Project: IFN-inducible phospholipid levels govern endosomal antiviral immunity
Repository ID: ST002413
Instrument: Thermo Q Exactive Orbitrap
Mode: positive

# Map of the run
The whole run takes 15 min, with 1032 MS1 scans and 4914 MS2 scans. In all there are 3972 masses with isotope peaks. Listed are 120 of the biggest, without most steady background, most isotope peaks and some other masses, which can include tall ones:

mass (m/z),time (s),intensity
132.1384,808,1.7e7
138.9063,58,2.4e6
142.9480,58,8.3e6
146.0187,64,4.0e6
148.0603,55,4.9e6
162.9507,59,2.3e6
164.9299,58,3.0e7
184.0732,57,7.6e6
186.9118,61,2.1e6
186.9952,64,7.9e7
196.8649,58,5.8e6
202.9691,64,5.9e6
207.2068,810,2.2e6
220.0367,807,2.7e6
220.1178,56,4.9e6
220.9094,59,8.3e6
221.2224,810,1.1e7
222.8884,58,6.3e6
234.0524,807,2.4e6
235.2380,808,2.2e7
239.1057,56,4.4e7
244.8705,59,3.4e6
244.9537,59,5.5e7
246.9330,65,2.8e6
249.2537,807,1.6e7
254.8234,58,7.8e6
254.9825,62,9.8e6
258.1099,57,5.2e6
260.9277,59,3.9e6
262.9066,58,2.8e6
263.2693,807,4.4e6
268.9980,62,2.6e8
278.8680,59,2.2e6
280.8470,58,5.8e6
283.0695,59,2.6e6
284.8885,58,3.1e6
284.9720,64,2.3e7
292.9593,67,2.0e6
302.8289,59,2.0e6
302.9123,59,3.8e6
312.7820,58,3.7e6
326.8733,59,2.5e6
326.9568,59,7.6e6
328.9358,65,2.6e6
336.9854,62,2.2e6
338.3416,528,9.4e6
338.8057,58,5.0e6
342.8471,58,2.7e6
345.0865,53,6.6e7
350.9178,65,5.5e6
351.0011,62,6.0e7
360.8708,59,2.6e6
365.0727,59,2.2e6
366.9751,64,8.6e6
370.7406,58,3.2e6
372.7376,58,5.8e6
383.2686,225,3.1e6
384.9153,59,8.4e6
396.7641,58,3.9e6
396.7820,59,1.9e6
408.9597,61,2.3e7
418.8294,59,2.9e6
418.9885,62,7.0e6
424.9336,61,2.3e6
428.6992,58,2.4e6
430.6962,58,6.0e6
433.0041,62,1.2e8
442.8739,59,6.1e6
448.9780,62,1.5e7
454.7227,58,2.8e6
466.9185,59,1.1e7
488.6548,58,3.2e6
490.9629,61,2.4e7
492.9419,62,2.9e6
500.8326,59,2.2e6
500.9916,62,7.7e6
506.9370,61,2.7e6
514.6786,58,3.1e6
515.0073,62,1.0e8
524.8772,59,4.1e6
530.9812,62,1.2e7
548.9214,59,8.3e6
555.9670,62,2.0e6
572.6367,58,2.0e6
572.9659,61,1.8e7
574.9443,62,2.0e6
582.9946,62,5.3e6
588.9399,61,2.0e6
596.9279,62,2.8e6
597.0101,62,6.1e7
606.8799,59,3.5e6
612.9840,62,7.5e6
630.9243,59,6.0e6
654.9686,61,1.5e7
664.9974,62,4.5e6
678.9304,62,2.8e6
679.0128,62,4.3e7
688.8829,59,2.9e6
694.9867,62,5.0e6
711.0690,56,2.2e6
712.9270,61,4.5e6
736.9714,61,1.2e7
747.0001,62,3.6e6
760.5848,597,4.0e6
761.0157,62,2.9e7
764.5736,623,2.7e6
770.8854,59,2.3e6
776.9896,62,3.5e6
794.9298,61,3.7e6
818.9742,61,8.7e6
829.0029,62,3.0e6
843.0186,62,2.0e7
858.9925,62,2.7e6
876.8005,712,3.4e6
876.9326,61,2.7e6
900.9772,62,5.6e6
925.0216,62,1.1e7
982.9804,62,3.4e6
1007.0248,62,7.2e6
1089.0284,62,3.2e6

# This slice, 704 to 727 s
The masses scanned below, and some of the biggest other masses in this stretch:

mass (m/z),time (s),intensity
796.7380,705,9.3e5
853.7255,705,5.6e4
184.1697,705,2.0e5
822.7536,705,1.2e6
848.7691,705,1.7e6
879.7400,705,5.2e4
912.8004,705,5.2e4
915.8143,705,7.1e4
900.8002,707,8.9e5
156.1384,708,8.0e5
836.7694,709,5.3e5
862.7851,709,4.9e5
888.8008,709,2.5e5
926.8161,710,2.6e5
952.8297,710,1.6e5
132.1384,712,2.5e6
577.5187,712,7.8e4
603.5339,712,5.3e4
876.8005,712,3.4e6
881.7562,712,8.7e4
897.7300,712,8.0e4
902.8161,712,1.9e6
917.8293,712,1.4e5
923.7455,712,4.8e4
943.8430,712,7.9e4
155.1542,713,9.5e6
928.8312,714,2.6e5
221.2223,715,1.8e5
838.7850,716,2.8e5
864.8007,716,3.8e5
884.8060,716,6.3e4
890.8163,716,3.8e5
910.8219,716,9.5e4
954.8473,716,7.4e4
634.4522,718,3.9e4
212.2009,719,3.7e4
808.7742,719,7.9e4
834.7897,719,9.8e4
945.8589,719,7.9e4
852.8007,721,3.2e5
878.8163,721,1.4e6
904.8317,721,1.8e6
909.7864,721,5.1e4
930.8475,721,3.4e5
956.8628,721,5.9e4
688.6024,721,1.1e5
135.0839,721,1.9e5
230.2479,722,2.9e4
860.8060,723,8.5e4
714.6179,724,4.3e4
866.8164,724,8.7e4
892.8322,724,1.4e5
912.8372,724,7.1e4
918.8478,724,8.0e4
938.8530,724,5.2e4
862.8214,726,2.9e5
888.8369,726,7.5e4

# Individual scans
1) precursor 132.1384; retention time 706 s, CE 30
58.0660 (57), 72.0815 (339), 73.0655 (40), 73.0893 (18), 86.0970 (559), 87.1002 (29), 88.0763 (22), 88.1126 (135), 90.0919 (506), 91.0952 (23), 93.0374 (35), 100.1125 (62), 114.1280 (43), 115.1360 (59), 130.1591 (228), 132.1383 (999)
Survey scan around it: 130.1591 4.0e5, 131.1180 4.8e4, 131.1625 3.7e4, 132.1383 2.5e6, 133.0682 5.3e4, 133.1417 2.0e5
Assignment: Ion formula C7H18NO+; adduct and structure open. Confidence 1.00.
Annotated peaks:
- 58.0660 = C3H8N+ (C4H10O lost)
- 72.0815 = C4H10N+ (C3H8O lost)
- 73.0655 = C4H9O+ (C3H9N lost)
- 86.0970 = C5H12N+ (C2H6O lost)
- 88.0763 = C4H10NO+ (C3H8 lost)
- 88.1126 = C5H14N+ (C2H4O lost)
- 90.0919 = C4H12NO+ (C3H6 lost)
- 100.1125 = C6H14N+ (CH4O lost)
- 114.1280 = C7H16N+ (H2O lost)
- 132.1383 = C7H18NO+ (precursor)

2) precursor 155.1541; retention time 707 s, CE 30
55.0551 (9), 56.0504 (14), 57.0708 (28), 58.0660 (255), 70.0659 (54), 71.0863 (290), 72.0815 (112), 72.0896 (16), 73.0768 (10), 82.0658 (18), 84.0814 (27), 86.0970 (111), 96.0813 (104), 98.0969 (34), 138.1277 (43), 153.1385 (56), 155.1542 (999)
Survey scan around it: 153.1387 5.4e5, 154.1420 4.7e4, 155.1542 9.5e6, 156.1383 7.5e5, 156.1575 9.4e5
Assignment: Ion formula C9H19N2+; adduct and structure open. Confidence 0.98.
Annotated peaks:
- 56.0504 = C3H6N+ (C6H13N lost)
- 57.0708 = C4H9+ (C5H10N2 lost)
- 58.0660 = C3H8N+ (C6H11N lost)
- 70.0659 = C4H8N+ (C5H11N lost)
- 71.0863 = C5H11+ (C4H8N2 lost)
- 72.0815 = C4H10N+ (C5H9N lost)
- 82.0658 = C5H8N+ (C4H11N lost)
- 84.0814 = C5H10N+ (C4H9N lost)
- 86.0970 = C5H12N+ (C4H7N lost)
- 96.0813 = C6H10N+ (C3H9N lost)
- 98.0969 = C6H12N+ (C3H7N lost)
- 138.1277 = C9H16N+ (NH3 lost)
- 155.1542 = C9H19N2+ (precursor)

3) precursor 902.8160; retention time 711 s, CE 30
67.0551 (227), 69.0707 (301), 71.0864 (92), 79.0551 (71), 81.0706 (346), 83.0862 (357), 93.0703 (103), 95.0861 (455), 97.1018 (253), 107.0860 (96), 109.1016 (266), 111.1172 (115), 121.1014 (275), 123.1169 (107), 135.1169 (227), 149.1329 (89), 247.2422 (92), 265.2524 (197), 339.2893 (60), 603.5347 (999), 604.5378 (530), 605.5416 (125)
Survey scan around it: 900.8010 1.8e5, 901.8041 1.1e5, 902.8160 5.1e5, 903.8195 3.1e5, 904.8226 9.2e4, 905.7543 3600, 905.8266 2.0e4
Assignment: Lipid: TG 54:3 (C57H104O6, [M+NH4]+). Only the total of carbons and double bonds is known.
Annotated peaks:
- 67.0551 = C5H7+
- 69.0707 = C5H9+
- 71.0864 = C5H11+
- 79.0551 = C6H7+
- 81.0706 = C6H9+
- 83.0862 = C6H11+
- 93.0703 = C7H9+
- 95.0861 = C7H11+
- 97.1018 = C7H13+
- 107.0860 = C8H11+
- 109.1016 = C8H13+
- 111.1172 = C8H15+
- 121.1014 = C9H13+
- 123.1169 = C9H15+
- 135.1169 = C10H15+
- 149.1329 = C11H17+
- 247.2422 = C18H31+
- 603.5347 = C39H71O4+

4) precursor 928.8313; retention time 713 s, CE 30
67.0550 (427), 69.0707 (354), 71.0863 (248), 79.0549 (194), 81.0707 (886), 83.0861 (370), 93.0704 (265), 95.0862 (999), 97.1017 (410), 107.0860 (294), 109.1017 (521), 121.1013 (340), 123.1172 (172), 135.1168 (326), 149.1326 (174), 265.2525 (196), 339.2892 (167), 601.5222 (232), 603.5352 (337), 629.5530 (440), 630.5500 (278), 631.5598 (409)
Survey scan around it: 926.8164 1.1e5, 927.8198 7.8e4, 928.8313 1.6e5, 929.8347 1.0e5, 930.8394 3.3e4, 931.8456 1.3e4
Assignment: triacylglycerol; TG 56:4; C59H106O6; [M+NH4]+.
Annotated peaks:
- 67.0550 = C5H7+
- 69.0707 = C5H9+
- 71.0863 = C5H11+
- 79.0549 = C6H7+
- 81.0707 = C6H9+
- 83.0861 = C6H11+
- 93.0704 = C7H9+
- 95.0862 = C7H11+
- 97.1017 = C7H13+
- 107.0860 = C8H11+
- 109.1017 = C8H13+
- 121.1013 = C9H13+
- 123.1172 = C9H15+
- 135.1168 = C10H15+
- 149.1326 = C11H17+
- 265.2525 = C18H33O+
- 601.5222 = C39H69O4+
- 603.5352 = C39H71O4+
- 629.5530 = C41H73O4+

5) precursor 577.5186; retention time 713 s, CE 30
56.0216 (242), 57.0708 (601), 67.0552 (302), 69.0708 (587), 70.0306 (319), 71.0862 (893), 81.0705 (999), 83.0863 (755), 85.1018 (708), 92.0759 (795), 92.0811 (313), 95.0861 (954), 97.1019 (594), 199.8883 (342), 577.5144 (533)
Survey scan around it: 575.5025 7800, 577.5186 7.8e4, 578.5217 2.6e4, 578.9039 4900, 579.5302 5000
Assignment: By mass alone: 97.1019 C7H13+, 95.0861 C7H11+, 85.1018 C6H13+, 83.0863 C6H11+, 81.0705 C6H9+, 71.0862 C5H11+. No confident formula. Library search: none.

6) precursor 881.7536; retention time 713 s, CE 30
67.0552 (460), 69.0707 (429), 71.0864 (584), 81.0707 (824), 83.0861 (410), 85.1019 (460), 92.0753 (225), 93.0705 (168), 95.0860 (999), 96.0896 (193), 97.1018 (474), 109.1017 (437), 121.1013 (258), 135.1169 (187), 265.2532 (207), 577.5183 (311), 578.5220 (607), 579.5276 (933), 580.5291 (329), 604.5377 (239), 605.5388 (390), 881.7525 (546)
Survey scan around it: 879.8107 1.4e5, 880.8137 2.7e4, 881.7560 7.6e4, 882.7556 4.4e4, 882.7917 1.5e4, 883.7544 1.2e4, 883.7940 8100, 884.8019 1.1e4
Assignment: By mass alone: 135.1169 C10H15+, 121.1013 C9H13+, 109.1017 C8H13+, 97.1018 C7H13+, 95.0860 C7H11+, 93.0705 C7H9+, 85.1019 C6H13+, 83.0861 C6H11+. No confident formula. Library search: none.

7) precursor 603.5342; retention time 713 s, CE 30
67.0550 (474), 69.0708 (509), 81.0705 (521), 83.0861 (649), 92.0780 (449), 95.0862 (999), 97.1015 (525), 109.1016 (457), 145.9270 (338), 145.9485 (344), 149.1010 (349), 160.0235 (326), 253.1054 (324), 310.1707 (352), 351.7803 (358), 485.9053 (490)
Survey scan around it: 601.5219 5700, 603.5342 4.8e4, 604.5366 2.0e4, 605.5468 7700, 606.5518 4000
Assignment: Elutes with scan 3, whose fragments include this mass, so it may be a piece formed before the scan. From this scan alone: Ion formula C39H71O4+; adduct and structure open. Confidence 0.94.
Annotated peaks:
- 67.0550 = C5H7+
- 69.0708 = C5H9+
- 81.0705 = C6H9+
- 83.0861 = C6H11+
- 95.0862 = C7H11+
- 97.1015 = C7H13+
- 109.1016 = C8H13+

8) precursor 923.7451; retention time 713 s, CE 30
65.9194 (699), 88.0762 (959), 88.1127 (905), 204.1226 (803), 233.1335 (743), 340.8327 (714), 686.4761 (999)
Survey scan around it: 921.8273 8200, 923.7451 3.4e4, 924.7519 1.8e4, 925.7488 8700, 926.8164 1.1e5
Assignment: Comes out with scan 3, and the two masses fit one molecule, C57H104O6, as [M+NH4]+ there and [M+K]+ here. So this ion is probably C57H104KO6+.

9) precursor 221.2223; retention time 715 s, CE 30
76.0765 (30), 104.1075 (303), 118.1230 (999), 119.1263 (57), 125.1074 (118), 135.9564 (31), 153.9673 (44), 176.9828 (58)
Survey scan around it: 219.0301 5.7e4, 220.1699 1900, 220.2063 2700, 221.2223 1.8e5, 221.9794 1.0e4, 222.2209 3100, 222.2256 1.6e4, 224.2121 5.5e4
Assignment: By mass alone: 118.1230 C6H16NO+, 104.1075 C5H14NO+. Often a marker: 104.1075 (choline); isomers are possible. No confident formula. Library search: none.

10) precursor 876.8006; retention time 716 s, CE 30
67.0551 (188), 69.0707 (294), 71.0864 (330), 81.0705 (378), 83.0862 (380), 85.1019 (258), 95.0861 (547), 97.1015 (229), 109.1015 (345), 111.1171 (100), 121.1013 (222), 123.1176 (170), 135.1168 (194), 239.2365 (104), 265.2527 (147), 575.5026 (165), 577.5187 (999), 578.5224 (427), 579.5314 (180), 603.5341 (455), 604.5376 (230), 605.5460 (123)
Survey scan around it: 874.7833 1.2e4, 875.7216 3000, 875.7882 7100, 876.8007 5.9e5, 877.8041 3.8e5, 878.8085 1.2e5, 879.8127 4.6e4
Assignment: Level 3: TG 52:2 | C55H102O6 | [M+NH4]+. Only the total of carbons and double bonds is known.
Annotated peaks:
- 67.0551 = C5H7+
- 69.0707 = C5H9+
- 71.0864 = C5H11+
- 81.0705 = C6H9+
- 83.0862 = C6H11+
- 85.1019 = C6H13+
- 95.0861 = C7H11+
- 97.1015 = C7H13+
- 109.1015 = C8H13+
- 111.1171 = C8H15+
- 121.1013 = C9H13+
- 123.1176 = C9H15+
- 135.1168 = C10H15+
- 265.2527 = C18H33O+

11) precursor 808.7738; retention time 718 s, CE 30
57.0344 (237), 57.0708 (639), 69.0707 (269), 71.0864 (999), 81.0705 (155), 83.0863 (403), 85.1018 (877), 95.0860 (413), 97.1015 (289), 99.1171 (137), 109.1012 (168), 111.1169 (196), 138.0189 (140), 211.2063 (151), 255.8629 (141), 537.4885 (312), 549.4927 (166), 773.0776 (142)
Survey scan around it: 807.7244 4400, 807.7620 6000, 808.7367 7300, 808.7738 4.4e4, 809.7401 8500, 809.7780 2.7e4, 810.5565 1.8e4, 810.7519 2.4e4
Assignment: Ion C51H102NO5+, likely [M+NH4]+ of C51H98O5; structure open. Confidence 0.94.
Annotated peaks:
- 57.0344 = C3H5O+
- 57.0708 = C4H9+
- 69.0707 = C5H9+
- 71.0864 = C5H11+
- 81.0705 = C6H9+
- 83.0863 = C6H11+
- 85.1018 = C6H13+
- 95.0860 = C7H11+
- 97.1015 = C7H13+
- 99.1171 = C7H15+
- 109.1012 = C8H13+
- 111.1169 = C8H15+
- 211.2063 = C14H27O+
- 537.4885 = C34H65O4+

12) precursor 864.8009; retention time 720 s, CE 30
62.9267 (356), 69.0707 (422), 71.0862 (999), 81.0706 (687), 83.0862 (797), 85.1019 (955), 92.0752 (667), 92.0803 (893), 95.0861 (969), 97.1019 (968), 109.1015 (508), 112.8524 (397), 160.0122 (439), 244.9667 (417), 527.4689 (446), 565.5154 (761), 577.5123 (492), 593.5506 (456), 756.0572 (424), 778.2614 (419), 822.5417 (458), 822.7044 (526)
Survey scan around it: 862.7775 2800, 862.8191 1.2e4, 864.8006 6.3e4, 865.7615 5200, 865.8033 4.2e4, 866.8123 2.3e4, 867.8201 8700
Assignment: Best ion formula, uncertain: C54H106NO6+.
Annotated peaks:
- 69.0707 = C5H9+
- 71.0862 = C5H11+
- 81.0706 = C6H9+
- 83.0862 = C6H11+
- 85.1019 = C6H13+
- 95.0861 = C7H11+
- 97.1019 = C7H13+
- 109.1015 = C8H13+
- 527.4689 = C32H63O5+
- 593.5506 = C38H73O4+

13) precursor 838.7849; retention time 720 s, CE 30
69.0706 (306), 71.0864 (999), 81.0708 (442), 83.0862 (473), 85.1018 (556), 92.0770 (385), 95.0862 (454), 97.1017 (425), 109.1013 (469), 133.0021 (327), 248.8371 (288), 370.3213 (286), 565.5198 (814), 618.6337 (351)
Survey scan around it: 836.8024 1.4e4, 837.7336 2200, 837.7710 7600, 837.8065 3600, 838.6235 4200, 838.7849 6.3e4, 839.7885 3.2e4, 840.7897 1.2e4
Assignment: Ion C52H104NO6+, likely [M+NH4]+ of C52H100O6; structure open. Confidence 1.00. Likely class: Glycerolipids.
Annotated peaks:
- 69.0706 = C5H9+
- 71.0864 = C5H11+
- 81.0708 = C6H9+
- 83.0862 = C6H11+
- 85.1018 = C6H13+
- 95.0862 = C7H11+
- 97.1017 = C7H13+
- 109.1013 = C8H13+
- 565.5198 = C36H69O4+

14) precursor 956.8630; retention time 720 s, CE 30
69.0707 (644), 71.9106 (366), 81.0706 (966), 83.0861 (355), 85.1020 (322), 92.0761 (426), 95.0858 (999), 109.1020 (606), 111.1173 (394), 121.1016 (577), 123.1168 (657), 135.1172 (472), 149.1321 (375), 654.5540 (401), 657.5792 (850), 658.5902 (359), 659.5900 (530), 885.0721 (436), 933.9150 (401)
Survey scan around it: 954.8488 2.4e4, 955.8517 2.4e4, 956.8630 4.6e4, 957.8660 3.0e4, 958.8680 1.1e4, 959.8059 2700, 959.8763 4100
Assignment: Ion C61H114NO6+, likely [M+NH4]+ of C61H110O6; structure open. Confidence 1.00.
Annotated peaks:
- 69.0707 = C5H9+
- 81.0706 = C6H9+
- 83.0861 = C6H11+
- 85.1020 = C6H13+
- 95.0858 = C7H11+
- 109.1020 = C8H13+
- 111.1173 = C8H15+
- 121.1016 = C9H13+
- 123.1168 = C9H15+
- 135.1172 = C10H15+
- 149.1321 = C11H17+
- 658.5902 = C43H78O4+•

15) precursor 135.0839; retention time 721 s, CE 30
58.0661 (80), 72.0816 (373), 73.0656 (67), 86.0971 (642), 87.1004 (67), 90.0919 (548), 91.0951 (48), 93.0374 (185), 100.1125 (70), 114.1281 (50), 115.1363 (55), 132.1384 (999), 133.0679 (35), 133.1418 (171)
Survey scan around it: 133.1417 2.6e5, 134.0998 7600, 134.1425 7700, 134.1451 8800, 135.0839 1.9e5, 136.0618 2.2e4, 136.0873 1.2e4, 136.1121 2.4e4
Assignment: Precursor loses C3H6 to 93.0374. No confident formula. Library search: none.

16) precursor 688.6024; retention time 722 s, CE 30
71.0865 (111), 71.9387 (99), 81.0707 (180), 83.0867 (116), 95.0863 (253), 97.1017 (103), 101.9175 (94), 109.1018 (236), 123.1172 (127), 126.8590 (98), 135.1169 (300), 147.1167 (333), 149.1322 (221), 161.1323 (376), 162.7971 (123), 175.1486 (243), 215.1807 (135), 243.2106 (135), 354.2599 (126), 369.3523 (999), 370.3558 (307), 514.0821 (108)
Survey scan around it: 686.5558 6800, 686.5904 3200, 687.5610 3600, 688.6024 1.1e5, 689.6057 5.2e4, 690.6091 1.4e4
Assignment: Level 3: CE 20:5 | C47H74O2 | [M+NH4]+.
Annotated peaks:
- 71.0865 = C5H11+
- 81.0707 = C6H9+
- 83.0867 = C6H11+
- 95.0863 = C7H11+
- 97.1017 = C7H13+
- 109.1018 = C8H13+
- 123.1172 = C9H15+
- 135.1169 = C10H15+
- 147.1167 = C11H15+
- 149.1322 = C11H17+
- 161.1323 = C12H17+
- 175.1486 = C13H19+
- 215.1807 = C16H23+
- 243.2106 = C18H27+
- 369.3523 = C27H45+

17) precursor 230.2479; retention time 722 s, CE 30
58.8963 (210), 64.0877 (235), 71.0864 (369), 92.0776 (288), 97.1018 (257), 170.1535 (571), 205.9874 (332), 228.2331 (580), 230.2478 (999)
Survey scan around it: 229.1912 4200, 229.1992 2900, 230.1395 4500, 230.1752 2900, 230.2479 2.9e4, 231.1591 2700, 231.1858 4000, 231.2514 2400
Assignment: Ion formula C14H32NO+; adduct and structure open.

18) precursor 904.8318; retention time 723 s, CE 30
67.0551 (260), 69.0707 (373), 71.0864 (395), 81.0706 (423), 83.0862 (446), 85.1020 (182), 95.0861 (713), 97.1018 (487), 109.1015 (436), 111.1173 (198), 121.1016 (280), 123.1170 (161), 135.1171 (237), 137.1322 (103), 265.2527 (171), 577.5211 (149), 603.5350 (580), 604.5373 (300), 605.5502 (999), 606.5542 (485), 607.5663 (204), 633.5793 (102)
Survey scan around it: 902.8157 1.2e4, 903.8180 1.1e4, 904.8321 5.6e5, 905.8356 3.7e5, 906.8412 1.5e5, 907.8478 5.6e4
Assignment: Level 3: TG 54:2 | C57H106O6 | [M+NH4]+. Sum composition; the individual chains are not resolved.
Annotated peaks:
- 67.0551 = C5H7+
- 69.0707 = C5H9+
- 71.0864 = C5H11+
- 81.0706 = C6H9+
- 83.0862 = C6H11+
- 85.1020 = C6H13+
- 95.0861 = C7H11+
- 97.1018 = C7H13+
- 109.1015 = C8H13+
- 111.1173 = C8H15+
- 121.1016 = C9H13+
- 123.1170 = C9H15+
- 135.1171 = C10H15+
- 137.1322 = C10H17+
- 265.2527 = C18H33O+
- 577.5211 = C37H69O4+
- 603.5350 = C39H71O4+
- 605.5502 = C39H73O4+
- 607.5663 = C39H75O4+

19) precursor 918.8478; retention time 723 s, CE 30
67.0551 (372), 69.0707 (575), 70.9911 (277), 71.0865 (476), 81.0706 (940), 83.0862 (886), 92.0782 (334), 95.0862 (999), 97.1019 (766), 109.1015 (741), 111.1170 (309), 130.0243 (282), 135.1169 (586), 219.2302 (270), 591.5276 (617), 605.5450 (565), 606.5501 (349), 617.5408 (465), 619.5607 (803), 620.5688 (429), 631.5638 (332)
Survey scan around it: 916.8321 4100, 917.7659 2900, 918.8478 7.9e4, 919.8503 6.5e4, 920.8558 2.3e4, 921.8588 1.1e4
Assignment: Ion formula C58H112NO6+; adduct and structure open. Confidence 1.00.
Annotated peaks:
- 67.0551 = C5H7+
- 69.0707 = C5H9+
- 71.0865 = C5H11+
- 81.0706 = C6H9+
- 83.0862 = C6H11+
- 95.0862 = C7H11+
- 97.1019 = C7H13+
- 109.1015 = C8H13+
- 111.1170 = C8H15+
- 135.1169 = C10H15+
- 617.5408 = C39H71NO4+•

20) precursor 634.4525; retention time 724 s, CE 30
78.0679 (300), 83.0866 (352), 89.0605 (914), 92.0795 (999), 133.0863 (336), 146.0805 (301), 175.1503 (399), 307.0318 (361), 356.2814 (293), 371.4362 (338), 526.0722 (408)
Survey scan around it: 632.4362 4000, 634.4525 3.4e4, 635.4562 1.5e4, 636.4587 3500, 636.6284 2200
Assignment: Ion formula C33H64NO10+; adduct and structure open.

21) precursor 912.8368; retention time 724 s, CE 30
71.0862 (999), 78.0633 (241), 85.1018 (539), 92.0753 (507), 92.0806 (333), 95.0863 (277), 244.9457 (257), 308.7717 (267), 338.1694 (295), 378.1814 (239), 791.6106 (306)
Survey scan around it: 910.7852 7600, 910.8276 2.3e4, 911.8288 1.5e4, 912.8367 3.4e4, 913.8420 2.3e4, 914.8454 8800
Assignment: Best ion formula, uncertain: C59H110NO5+. This ion alone may not settle the call.

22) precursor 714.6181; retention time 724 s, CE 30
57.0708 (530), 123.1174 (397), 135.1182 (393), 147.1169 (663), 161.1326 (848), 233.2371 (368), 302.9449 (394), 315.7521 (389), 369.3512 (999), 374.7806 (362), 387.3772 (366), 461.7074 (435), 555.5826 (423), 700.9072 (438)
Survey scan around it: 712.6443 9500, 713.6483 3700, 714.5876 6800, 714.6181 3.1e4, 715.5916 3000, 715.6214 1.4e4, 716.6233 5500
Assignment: CE 22:6, C49H76O2, [M+NH4]+; cholesteryl ester by its class-specific fragments. The chain is known only by its carbons and double bonds.
Annotated peaks:
- 57.0708 = C4H9+
- 123.1174 = C9H15+
- 135.1182 = C10H15+
- 147.1169 = C11H15+
- 161.1326 = C12H17+

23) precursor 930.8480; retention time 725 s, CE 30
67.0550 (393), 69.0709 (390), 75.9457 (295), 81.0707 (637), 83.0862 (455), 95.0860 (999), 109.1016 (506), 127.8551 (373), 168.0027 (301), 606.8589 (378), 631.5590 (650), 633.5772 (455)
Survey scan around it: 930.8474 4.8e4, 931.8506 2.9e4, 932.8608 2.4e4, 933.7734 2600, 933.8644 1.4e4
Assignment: Best ion formula, uncertain: C59H112NO6+.
Annotated peaks:
- 67.0550 = C5H7+
- 69.0709 = C5H9+
- 81.0707 = C6H9+
- 83.0862 = C6H11+
- 95.0860 = C7H11+
- 109.1016 = C8H13+

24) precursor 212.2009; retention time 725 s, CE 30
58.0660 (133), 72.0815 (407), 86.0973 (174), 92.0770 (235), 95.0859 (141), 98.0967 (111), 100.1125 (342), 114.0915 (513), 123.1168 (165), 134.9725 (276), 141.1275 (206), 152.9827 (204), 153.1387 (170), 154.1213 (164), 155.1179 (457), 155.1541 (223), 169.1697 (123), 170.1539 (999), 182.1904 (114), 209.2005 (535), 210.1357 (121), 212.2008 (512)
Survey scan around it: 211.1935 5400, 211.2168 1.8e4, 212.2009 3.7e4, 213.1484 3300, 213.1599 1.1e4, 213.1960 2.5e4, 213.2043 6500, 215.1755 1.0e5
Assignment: Ion C13H26NO+, likely [M+H]+ of C13H25NO; structure open. Confidence 0.81.
Annotated peaks:
- 58.0660 = C3H8N+
- 72.0815 = C4H10N+
- 86.0973 = C5H12N+
- 95.0859 = C7H11+
- 98.0967 = C6H12N+
- 100.1125 = C6H14N+
- 114.0915 = C6H12NO+ (C7H14 lost)
- 123.1168 = C9H15+ (C4H11NO lost)
- 141.1275 = C9H17O+ (C4H9N lost)
- 170.1539 = C10H20NO+ (C3H6 lost)
- 182.1904 = C12H24N+ (CH2O lost)
- 212.2008 = C13H26NO+ (precursor)

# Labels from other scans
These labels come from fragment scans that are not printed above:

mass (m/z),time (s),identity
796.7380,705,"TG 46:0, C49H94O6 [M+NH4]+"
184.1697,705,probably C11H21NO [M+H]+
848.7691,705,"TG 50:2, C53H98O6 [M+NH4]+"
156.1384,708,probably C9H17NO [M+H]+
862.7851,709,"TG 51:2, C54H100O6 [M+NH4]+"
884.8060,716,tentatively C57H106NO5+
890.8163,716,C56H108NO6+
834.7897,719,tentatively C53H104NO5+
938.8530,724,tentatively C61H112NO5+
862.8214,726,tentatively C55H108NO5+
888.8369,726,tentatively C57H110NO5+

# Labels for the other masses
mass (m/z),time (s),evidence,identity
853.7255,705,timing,probably [M+Na]+ of the molecule that gives 848.7691 (TG 50:2)
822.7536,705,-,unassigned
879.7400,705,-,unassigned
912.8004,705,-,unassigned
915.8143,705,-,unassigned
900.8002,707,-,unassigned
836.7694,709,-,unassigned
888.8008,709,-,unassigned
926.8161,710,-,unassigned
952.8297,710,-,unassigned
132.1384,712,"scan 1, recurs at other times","C7H18NO+ (perhaps background, or a peak's tail)"
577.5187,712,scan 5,unassigned
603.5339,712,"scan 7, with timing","C39H71O4+, probably an in-source fragment of the molecule that gives 902.8161 (TG 54:3)"
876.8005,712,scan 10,"TG 52:2, C55H102O6 [M+NH4]+"
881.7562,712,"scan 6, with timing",probably [M+Na]+ of the molecule that gives 876.8005 (TG 52:2)
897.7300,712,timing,probably [M+K]+ of the molecule that gives 876.8005 (TG 52:2)
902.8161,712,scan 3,"TG 54:3, C57H104O6 [M+NH4]+"
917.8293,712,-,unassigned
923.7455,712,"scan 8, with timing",probably [M+K]+ of the molecule that gives 902.8161 (TG 54:3)
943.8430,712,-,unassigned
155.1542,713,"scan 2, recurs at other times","C9H19N2+ (perhaps background, or a peak's tail)"
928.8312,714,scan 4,"TG 56:4, C59H106O6 [M+NH4]+"
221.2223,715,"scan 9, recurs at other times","unassigned (perhaps background, or a peak's tail)"
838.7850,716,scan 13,probably C52H100O6 [M+NH4]+
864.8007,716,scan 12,tentatively C54H106NO6+
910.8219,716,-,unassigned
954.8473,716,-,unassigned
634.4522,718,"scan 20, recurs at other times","probably C33H64NO10+ (perhaps background, or a peak's tail)"
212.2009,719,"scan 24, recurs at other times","probably C13H25NO [M+H]+ (perhaps background, or a peak's tail)"
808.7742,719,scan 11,probably C51H98O5 [M+NH4]+
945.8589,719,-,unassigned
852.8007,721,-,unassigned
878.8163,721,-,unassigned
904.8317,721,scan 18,"TG 54:2, C57H106O6 [M+NH4]+"
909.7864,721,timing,probably [M+Na]+ of the molecule that gives 904.8317 (TG 54:2)
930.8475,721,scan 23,tentatively C59H112NO6+
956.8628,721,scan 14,probably C61H110O6 [M+NH4]+
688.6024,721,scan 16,"CE 20:5, C47H74O2 [M+NH4]+"
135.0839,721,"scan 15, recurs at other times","unassigned (perhaps background, or a peak's tail)"
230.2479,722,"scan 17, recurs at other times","probably C14H32NO+ (perhaps background, or a peak's tail)"
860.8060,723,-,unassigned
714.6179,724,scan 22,"CE 22:6, C49H76O2 [M+NH4]+"
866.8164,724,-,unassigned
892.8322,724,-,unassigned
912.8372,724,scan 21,tentatively C59H110NO5+
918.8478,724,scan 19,C58H112NO6+

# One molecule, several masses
- At 705 s, 2 masses probably come from one molecule, TG 50:2 (C53H98O6): 848.7691 [M+NH4]+ and 853.7255 [M+Na]+.
- At 712 s, 3 masses probably come from one molecule, TG 52:2 (C55H102O6): 876.8005 [M+NH4]+, 881.7562 [M+Na]+ and 897.7300 [M+K]+.
- At 712 s, 3 masses probably come from one molecule, TG 54:3 (C57H104O6): 902.8161 [M+NH4]+, 923.7455 [M+K]+ and 603.5339 fragment.
- At 721 s, 2 masses probably come from one molecule, TG 54:2 (C57H106O6): 904.8317 [M+NH4]+ and 909.7864 [M+Na]+.